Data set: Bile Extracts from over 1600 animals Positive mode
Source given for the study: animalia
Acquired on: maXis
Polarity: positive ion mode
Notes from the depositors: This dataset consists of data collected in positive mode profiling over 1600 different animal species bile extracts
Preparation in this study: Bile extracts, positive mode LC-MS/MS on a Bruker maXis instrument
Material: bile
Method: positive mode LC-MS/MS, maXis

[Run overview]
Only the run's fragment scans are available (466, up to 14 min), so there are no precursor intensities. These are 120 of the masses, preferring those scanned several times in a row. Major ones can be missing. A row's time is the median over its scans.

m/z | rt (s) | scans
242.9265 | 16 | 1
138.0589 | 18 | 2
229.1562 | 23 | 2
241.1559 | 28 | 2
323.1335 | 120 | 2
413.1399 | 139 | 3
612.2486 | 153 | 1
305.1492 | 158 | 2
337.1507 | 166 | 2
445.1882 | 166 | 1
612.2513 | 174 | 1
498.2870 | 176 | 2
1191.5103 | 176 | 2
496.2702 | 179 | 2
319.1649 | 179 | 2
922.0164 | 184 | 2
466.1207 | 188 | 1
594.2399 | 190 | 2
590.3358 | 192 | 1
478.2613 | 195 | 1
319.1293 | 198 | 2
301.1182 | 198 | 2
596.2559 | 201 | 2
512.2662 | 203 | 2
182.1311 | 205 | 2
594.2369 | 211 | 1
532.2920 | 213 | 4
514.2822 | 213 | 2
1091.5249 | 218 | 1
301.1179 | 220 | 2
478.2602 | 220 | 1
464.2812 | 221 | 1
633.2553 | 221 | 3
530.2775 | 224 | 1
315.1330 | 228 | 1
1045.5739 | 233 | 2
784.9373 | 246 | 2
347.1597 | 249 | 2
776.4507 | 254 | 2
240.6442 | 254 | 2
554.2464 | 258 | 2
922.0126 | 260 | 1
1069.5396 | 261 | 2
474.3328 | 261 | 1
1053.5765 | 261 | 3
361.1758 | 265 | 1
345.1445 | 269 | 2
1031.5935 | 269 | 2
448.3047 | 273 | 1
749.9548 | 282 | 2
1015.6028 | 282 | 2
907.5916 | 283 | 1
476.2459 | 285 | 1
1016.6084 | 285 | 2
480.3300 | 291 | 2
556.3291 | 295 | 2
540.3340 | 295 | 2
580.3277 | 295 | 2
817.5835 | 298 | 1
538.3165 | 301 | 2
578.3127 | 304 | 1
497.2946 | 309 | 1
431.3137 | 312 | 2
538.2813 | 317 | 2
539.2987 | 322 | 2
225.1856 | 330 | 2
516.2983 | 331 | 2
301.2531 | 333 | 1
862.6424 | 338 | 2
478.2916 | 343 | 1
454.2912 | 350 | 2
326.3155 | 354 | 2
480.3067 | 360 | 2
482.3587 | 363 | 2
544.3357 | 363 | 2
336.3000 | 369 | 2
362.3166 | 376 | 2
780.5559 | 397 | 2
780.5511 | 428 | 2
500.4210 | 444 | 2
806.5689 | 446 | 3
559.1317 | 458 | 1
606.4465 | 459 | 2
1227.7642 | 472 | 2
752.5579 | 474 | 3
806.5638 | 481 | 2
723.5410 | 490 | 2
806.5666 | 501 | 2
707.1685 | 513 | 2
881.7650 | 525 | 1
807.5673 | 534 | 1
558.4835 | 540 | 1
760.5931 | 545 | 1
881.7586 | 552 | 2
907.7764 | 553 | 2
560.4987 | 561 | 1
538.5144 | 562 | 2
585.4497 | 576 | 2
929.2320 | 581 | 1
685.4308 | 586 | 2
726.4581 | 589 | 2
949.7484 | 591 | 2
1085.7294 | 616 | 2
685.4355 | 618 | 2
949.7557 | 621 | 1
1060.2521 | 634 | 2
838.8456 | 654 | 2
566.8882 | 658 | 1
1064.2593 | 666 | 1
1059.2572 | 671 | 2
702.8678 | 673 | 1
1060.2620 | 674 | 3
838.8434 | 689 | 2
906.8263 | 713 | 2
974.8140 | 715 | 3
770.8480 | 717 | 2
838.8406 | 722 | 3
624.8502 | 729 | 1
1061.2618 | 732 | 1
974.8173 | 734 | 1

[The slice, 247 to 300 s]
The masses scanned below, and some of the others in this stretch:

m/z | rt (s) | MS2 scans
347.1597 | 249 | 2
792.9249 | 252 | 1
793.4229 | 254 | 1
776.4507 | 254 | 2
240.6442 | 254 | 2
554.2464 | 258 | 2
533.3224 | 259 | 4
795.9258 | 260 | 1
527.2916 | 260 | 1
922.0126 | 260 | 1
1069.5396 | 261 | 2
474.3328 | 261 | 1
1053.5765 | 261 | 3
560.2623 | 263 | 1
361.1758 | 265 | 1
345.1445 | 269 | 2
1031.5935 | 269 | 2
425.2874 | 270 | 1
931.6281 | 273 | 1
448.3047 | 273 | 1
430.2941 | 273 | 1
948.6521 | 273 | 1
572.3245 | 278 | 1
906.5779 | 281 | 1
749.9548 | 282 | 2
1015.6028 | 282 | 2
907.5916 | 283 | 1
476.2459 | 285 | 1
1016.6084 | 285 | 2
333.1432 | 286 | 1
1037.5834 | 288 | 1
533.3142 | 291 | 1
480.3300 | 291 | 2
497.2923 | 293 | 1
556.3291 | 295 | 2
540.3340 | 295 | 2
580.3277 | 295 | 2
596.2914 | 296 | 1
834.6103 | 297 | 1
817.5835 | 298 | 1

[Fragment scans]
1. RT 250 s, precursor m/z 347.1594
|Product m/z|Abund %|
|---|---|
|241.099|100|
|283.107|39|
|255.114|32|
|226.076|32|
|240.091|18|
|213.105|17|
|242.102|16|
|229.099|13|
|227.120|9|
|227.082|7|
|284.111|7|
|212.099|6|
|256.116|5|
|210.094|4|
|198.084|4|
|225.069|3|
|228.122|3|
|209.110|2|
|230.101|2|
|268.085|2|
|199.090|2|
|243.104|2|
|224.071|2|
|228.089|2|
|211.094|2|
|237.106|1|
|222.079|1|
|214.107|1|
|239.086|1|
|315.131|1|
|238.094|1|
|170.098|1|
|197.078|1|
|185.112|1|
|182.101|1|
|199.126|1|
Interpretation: C18H23N2O5+; most likely C18H22N2O5 as [M+H]+. No structure assigned.
Fragment ions: 227.120 C14H15N2O+ | 229.099 C13H13N2O2+ | 241.099 C14H13N2O2+ | 255.114 C15H15N2O2+ loss of C3H8O3 | 283.107 C16H15N2O3+

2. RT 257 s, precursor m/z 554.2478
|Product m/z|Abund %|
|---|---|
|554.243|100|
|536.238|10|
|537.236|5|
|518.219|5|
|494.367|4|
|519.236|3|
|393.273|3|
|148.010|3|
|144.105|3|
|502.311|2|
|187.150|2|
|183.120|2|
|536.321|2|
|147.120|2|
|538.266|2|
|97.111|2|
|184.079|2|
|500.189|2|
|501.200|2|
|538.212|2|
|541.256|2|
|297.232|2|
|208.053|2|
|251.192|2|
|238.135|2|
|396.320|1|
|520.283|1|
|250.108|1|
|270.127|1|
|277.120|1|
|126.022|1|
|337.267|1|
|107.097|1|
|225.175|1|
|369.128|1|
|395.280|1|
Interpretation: Ion formula probably C29H36N3O8+. A better scan would help confirm this.

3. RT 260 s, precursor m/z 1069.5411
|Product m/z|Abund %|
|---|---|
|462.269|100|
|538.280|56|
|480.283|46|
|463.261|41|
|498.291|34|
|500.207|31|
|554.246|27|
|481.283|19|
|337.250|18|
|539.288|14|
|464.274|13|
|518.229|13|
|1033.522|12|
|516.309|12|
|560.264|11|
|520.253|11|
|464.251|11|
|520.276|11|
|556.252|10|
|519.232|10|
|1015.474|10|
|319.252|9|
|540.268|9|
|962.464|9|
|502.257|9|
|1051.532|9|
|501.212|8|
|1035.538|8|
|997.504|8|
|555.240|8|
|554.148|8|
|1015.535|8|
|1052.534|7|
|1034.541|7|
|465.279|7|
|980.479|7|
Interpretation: Ion formula probably C52H90KN2O14S2+. This ion alone may not settle the call.
Fragment ions: 319.252 C18H36KN2+ | 980.479 C52H79KNO10S2+ | 1033.522 C52H86KN2O12S2+ loss of 2 H2O | 1051.532 C52H88KN2O13S2+ loss of H2O

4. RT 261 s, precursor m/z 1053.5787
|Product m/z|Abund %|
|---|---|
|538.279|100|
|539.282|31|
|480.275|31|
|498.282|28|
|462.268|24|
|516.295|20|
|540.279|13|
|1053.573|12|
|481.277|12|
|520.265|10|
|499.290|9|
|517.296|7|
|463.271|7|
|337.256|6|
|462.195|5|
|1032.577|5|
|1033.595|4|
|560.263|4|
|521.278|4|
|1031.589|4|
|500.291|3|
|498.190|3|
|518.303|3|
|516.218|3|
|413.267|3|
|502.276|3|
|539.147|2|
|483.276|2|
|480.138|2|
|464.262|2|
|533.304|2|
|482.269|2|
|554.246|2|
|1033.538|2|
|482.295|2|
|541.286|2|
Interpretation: The ion is C52H90N2NaO14S2+. Much of the strong signal is not assigned to this ion.

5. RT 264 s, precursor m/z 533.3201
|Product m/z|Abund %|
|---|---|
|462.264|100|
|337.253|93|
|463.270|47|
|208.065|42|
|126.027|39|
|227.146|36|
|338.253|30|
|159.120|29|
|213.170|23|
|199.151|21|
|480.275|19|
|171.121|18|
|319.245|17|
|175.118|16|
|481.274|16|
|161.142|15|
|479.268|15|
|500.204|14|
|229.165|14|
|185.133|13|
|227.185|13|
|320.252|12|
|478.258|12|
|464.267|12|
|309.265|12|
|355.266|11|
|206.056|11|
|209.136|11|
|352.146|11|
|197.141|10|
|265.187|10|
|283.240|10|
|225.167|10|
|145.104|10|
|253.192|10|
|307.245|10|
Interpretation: Likely Taurocholic acid, CC(CCC(=O)NCCS(=O)(=O)O)C1CCC2C3C(O)CC4CC(O)CCC4(C)C3CC(O)C12C or a close isomer (C26H45NO7S, [M+NH4]+).
Fragment ions: 145.104 C8H17S+ | 159.120 C9H19S+ | 171.121 C10H19S+ | 185.133 C14H17+ | 199.151 C12H23S+ | 208.065 C7H14NO4S+ | 209.136 C13H21S+ | 225.167 C14H25S+ | 227.146 C13H23OS+ | 253.192 C14H25N2O2+ | 480.275 C26H42NO5S+ loss of 2 H2O + NH3 | 481.274 C25H41N2O5S+
Ranked candidates for C26H45NO7S [M+NH4]+: Taurocholic acid, CC(CCC(=O)NCCS(=O)(=O)O)C1CCC2C3C(O)CC4CC(O)CCC4(C)C3CC(O)C12C 19% | CC(CCC(=O)NCCS(=O)(=O)O)C1CCC2C3CC(O)C4CC(O)CCC4(C)C3CC(O)C12C 3% | taurohyocholic acid, CC(CCC(=O)NCCS(=O)(=O)O)C1CCC2C3C(O)C(O)C4CC(O)CCC4(C)C3CCC12C 3% | something else 75%

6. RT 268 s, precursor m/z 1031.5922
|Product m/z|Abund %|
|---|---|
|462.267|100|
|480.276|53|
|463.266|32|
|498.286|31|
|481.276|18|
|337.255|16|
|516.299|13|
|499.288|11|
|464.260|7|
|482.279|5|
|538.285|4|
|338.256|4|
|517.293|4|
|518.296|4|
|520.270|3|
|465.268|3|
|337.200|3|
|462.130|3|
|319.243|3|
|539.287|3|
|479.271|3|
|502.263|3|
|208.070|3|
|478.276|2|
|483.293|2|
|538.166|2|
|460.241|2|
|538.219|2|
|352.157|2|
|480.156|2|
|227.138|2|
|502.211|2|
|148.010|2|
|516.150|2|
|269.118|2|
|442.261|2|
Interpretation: The ion is C52H91N2O14S2+. Likely class: Steroids and steroid derivatives.

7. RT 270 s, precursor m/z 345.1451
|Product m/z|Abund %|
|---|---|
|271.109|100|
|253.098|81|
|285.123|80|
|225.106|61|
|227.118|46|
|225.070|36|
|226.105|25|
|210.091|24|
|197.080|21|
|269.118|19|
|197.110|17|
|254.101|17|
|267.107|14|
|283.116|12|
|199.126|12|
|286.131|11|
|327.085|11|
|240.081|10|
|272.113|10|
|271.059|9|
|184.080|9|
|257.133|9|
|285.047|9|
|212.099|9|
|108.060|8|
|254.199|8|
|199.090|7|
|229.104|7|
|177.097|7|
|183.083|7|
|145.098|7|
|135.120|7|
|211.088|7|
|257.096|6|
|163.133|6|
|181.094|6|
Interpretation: C18H21N2O5+; most likely C18H20N2O5 as [M+H]+. No structure assigned. A better scan would help confirm this.
Fragment ions: 145.098 C6H13N2O2+ | 197.080 C10H13O4+ | 210.091 C14H12NO+ | 211.088 C13H11N2O+ | 226.105 C11H16NO4+ | 227.118 C14H15N2O+ | 253.098 C15H13N2O2+ loss of C3H8O3 | 269.118 C17H17O3+ loss of CH4N2O2 | 271.059 C15H11O5+ loss of C3H10N2 | 271.109 C15H15N2O3+ loss of C3H6O2 | 285.123 C16H17N2O3+ loss of C2H4O2

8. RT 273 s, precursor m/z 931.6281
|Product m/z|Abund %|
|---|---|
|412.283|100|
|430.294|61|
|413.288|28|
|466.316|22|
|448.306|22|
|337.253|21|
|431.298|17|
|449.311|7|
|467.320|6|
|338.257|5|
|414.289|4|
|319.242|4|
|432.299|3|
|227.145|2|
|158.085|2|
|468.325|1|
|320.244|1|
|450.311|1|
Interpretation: The ion is C52H87N2O12+. Likely class: Steroids and steroid derivatives.
Fragment ions: 319.242 C24H31+ | 337.253 C24H33O+ | 412.283 C26H38NO3+ | 430.294 C26H40NO4+ | 448.306 C26H42NO5+ | 466.316 C26H44NO6+

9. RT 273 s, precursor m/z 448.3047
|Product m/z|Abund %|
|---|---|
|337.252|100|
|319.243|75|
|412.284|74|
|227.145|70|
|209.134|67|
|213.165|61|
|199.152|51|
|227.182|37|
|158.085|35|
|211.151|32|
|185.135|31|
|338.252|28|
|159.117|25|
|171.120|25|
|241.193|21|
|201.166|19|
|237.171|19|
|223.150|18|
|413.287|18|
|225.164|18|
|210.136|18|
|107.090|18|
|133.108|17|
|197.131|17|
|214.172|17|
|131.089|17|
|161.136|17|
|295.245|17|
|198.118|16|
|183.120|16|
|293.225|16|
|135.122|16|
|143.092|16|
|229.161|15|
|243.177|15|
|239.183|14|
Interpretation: The ion is C26H42NO5+. Likely class: Steroids and steroid derivatives.
Fragment ions: 159.117 C12H15+ | 197.131 C15H17+ | 209.134 C16H17+ | 213.165 C16H21+ | 223.150 C17H19+ | 225.164 C17H21+ | 237.171 C11H25O5+ | 241.193 C18H25+ | 295.245 C22H31+ | 319.243 C24H31+ | 337.252 C24H33O+ | 412.284 C26H38NO3+ loss of 2 H2O

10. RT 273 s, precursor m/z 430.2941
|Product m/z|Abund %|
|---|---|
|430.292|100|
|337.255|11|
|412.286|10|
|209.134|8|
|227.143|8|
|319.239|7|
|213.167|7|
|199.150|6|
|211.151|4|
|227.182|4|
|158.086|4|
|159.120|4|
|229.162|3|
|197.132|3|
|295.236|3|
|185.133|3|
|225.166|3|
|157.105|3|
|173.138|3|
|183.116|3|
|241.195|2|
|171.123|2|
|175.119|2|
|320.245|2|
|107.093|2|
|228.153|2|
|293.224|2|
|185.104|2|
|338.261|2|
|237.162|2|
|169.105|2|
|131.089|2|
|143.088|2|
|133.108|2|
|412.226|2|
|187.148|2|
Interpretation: The ion is C26H40NO4+. Likely class: Steroids and steroid derivatives.
Fragment ions: 183.116 C14H15+ | 185.133 C14H17+ | 187.148 C14H19+ | 197.132 C15H17+ | 199.150 C15H19+ | 209.134 C16H17+ | 227.143 C16H19O+ | 237.162 C18H21+ | 241.195 C18H25+ | 293.224 C22H29+ | 319.239 C24H31+ | 337.255 C24H33O+ loss of C2H7NO3 | 412.286 C26H38NO3+ loss of H2O | 430.292 precursor

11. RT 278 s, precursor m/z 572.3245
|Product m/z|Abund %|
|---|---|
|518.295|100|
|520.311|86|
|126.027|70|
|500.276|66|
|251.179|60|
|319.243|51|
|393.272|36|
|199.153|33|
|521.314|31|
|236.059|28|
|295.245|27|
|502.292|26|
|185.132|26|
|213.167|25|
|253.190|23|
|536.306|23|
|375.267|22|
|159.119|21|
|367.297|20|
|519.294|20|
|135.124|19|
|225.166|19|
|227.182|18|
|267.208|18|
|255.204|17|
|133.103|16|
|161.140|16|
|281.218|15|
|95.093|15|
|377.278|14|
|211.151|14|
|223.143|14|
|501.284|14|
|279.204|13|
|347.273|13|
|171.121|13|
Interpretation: The ion is C29H50NO8S+. Likely class: Steroids and steroid derivatives.
Fragment ions: 133.103 C7H17S+ | 159.119 C9H19S+ | 171.121 C10H19S+ | 185.132 C14H17+ | 211.151 C13H23S+ | 213.167 C13H25S+ | 227.182 C14H27S+ | 236.059 C8H14NO5S+ | 251.179 C19H23+ | 267.208 C20H27+ | 295.245 C19H35S+ | 319.243 C21H35S+ | 367.297 C26H39O+ | 501.284 C26H45O7S+ loss of C3H5NO | 518.295 C29H44NO5S+ loss of 3 H2O | 519.294 C26H47O8S+ loss of C3H3N | 536.306 C29H46NO6S+ loss of 2 H2O

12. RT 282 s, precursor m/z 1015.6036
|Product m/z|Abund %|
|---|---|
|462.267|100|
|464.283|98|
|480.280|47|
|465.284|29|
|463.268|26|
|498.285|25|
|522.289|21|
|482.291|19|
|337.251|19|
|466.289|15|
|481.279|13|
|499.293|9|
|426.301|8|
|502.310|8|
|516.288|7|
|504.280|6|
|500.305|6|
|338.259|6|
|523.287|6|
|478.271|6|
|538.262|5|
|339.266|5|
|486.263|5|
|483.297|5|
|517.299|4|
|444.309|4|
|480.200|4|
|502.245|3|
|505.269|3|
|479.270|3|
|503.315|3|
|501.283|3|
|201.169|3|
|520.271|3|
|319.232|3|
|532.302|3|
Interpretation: Ion formula probably C54H88NaO16+. This ion alone may not settle the call. Much of the strong signal is not assigned to this ion.

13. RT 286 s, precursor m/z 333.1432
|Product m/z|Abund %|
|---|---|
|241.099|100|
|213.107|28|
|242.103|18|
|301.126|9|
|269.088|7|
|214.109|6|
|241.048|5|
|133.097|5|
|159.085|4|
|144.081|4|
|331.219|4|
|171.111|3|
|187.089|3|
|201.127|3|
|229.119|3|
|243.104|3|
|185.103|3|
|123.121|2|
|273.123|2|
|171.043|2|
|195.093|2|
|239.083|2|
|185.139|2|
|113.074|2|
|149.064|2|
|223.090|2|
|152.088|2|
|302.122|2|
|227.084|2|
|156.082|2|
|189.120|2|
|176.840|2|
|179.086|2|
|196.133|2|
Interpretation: C17H21N2O5+; most likely C17H20N2O5 as [M+H]+. No structure assigned. A better scan would help confirm this.
Fragment ions: 133.097 C5H13N2O2+ | 241.048 C14H9O4+ | 241.099 C14H13N2O2+ loss of C3H8O3
Ranked candidates for C17H20N2O5 [M+H]+: COC(=O)C=C(Nc1cccc(N2CCCC2=O)c1C)C(=O)OC 5% | COC(=O)C=C(Nc1ccc(C)c(N2CCCC2=O)c1)C(=O)OC 4% | COC(=O)C1=C(C(C)=O)N2N=CC3=C(CCCC3)C2C1C(=O)OC 3% | COC(=O)C=C(Nc1cc(N2CCCC2=O)ccc1C)C(=O)OC 3% | something else 85%

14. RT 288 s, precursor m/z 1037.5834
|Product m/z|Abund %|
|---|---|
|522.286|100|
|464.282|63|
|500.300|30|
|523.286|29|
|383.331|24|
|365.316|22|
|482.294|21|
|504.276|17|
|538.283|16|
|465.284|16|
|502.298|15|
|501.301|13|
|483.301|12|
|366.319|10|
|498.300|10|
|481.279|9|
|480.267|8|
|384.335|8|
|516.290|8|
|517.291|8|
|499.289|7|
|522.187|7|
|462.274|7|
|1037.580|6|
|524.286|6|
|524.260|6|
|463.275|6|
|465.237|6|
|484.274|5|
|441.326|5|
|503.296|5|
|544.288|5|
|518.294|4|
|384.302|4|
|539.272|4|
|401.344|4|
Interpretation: Ion formula probably C52H93O16S2+. Likely class: Steroids and steroid derivatives. This ion alone may not settle the call.
Fragment ions: 365.316 C27H41+ | 463.275 C23H43O7S+ | 1037.580 precursor

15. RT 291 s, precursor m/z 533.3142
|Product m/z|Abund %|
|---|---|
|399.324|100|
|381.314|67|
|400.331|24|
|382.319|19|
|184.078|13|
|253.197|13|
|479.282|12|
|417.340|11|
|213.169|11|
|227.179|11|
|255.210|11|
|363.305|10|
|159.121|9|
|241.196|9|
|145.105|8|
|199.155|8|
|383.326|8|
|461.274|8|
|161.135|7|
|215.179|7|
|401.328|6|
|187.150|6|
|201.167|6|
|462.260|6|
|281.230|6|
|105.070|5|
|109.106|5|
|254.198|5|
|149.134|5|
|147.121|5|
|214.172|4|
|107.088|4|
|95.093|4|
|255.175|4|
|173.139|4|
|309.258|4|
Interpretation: C27H48O8S, [M+H]+, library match (level 2). SMILES CC(CCCC(C)(O)COS(=O)(=O)O)C1CCC2C3C(O)CC4CC(O)CCC4(C)C3CC(O)C12C. Belongs to Lipids and lipid-like molecules > Steroids and steroid derivatives.
Fragment ions: 145.105 C8H17S+ | 147.121 C8H19S+ | 159.121 C9H19S+ | 161.135 C9H21S+ | 187.150 C11H23S+ | 201.167 C12H25S+ | 213.169 C13H25S+ | 215.179 C16H23+ | 227.179 C17H23+ | 255.210 C19H27+ | 281.230 C18H33S+ | 309.258 C20H37S+ | 363.305 C24H43S+ | 381.314 C24H45OS+ | 417.340 C24H49O3S+ | 461.274 C27H41O4S+ | 479.282 C27H43O5S+ loss of 3 H2O

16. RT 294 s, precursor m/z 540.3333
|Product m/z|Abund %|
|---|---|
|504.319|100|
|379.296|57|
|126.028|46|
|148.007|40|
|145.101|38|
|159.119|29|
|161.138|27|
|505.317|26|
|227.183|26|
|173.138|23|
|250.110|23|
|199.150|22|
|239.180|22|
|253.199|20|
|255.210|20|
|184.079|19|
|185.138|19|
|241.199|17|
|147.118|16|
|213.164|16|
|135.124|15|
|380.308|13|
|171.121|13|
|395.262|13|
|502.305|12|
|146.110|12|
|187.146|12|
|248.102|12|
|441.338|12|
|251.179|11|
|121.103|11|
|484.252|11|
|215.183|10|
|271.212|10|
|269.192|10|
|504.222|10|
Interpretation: The ion is C29H50NO6S+. Likely class: Steroids and steroid derivatives.
Fragment ions: 145.101 C11H13+ | 147.118 C8H19S+ | 148.007 C4H6NO3S+ | 159.119 C9H19S+ | 171.121 C10H19S+ | 184.079 C9H14NOS+ | 187.146 C14H19+ | 199.150 C12H23S+ | 213.164 C16H21+ | 215.183 C13H27S+ | 227.183 C14H27S+ | 239.180 C18H23+ | 241.199 C15H29S+ | 251.179 C19H23+ | 253.199 C16H29S+ | 255.210 C19H27+ | 379.296 C27H39O+ | 504.319 C29H46NO4S+ loss of 2 H2O

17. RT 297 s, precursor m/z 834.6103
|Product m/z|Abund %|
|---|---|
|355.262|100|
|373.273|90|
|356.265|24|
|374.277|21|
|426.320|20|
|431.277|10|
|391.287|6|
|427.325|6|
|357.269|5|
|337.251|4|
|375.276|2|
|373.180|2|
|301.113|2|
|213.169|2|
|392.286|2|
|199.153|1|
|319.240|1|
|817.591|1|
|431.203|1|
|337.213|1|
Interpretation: The ion is C48H84NO10+. Likely class: Steroids and steroid derivatives.
Fragment ions: 355.262 C24H35O2+ | 373.273 C24H37O3+ | 426.320 C24H44NO5+ | 431.277 C26H39O5+

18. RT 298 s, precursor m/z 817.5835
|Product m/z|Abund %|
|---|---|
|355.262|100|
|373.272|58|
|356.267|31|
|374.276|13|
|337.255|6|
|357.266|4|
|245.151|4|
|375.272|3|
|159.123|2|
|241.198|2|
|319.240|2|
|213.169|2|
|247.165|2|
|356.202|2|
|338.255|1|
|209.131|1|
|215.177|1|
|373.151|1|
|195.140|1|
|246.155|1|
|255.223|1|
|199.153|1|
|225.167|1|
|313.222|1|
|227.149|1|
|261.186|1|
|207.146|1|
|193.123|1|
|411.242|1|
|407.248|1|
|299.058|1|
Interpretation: The ion is C48H81O10+. Likely class: Steroids and steroid derivatives.
Fragment ions: 355.262 C24H35O2+ | 357.266 C20H37O5+ | 373.272 C24H37O3+

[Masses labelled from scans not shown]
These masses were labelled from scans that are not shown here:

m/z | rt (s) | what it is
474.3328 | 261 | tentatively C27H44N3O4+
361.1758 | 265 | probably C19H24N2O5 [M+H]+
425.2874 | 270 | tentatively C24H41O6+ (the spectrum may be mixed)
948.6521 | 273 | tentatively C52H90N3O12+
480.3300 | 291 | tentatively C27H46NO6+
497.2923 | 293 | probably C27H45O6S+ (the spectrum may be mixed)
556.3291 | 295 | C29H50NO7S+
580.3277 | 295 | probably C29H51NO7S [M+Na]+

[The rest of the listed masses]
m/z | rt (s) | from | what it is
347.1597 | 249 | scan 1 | probably C18H22N2O5 [M+H]+
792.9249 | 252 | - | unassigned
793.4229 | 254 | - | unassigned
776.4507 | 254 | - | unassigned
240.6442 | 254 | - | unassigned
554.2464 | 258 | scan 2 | tentatively C29H36N3O8+
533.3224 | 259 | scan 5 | likely Taurocholic acid or an isomer, C26H45NO7S [M+NH4]+
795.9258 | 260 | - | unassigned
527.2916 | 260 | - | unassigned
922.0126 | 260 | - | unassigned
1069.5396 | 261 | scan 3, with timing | probably [2M+K]+ of the molecule that gives 533.3224 (likely Taurocholic acid or an isomer)
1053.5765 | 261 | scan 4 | probably C52H90N2NaO14S2+ (the spectrum may be mixed)
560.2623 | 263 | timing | probably [M+2Na-H]+ of the molecule that gives 533.3224 (likely Taurocholic acid or an isomer)
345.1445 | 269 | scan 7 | probably C18H20N2O5 [M+H]+
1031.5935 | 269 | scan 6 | C52H91N2O14S2+
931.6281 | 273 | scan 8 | C52H87N2O12+
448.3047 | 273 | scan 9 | C26H42NO5+
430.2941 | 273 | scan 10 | C26H40NO4+
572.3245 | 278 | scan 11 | C29H50NO8S+
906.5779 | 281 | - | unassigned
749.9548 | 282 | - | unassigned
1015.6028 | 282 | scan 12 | tentatively C54H88NaO16+ (the spectrum may be mixed)
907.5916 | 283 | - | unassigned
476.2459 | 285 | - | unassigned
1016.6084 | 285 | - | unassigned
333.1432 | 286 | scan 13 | probably C17H20N2O5 [M+H]+
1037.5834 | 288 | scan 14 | tentatively C52H93O16S2+
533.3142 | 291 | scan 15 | putatively CC(CCCC(C)(O)COS(=O)(=O)O)C1CCC2C3C(O)CC4CC(O)CCC4(C)C3CC(O)C12C, C27H48O8S [M+H]+
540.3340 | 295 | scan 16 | C29H50NO6S+
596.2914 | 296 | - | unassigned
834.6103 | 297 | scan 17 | C48H84NO10+
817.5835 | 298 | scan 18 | C48H81O10+

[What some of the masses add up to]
- At 259 s, 3 masses probably come from one molecule, likely Taurocholic acid or an isomer (C26H45NO7S): 533.3224 [M+NH4]+, 560.2623 [M+2Na-H]+ and 1069.5396 [2M+K]+.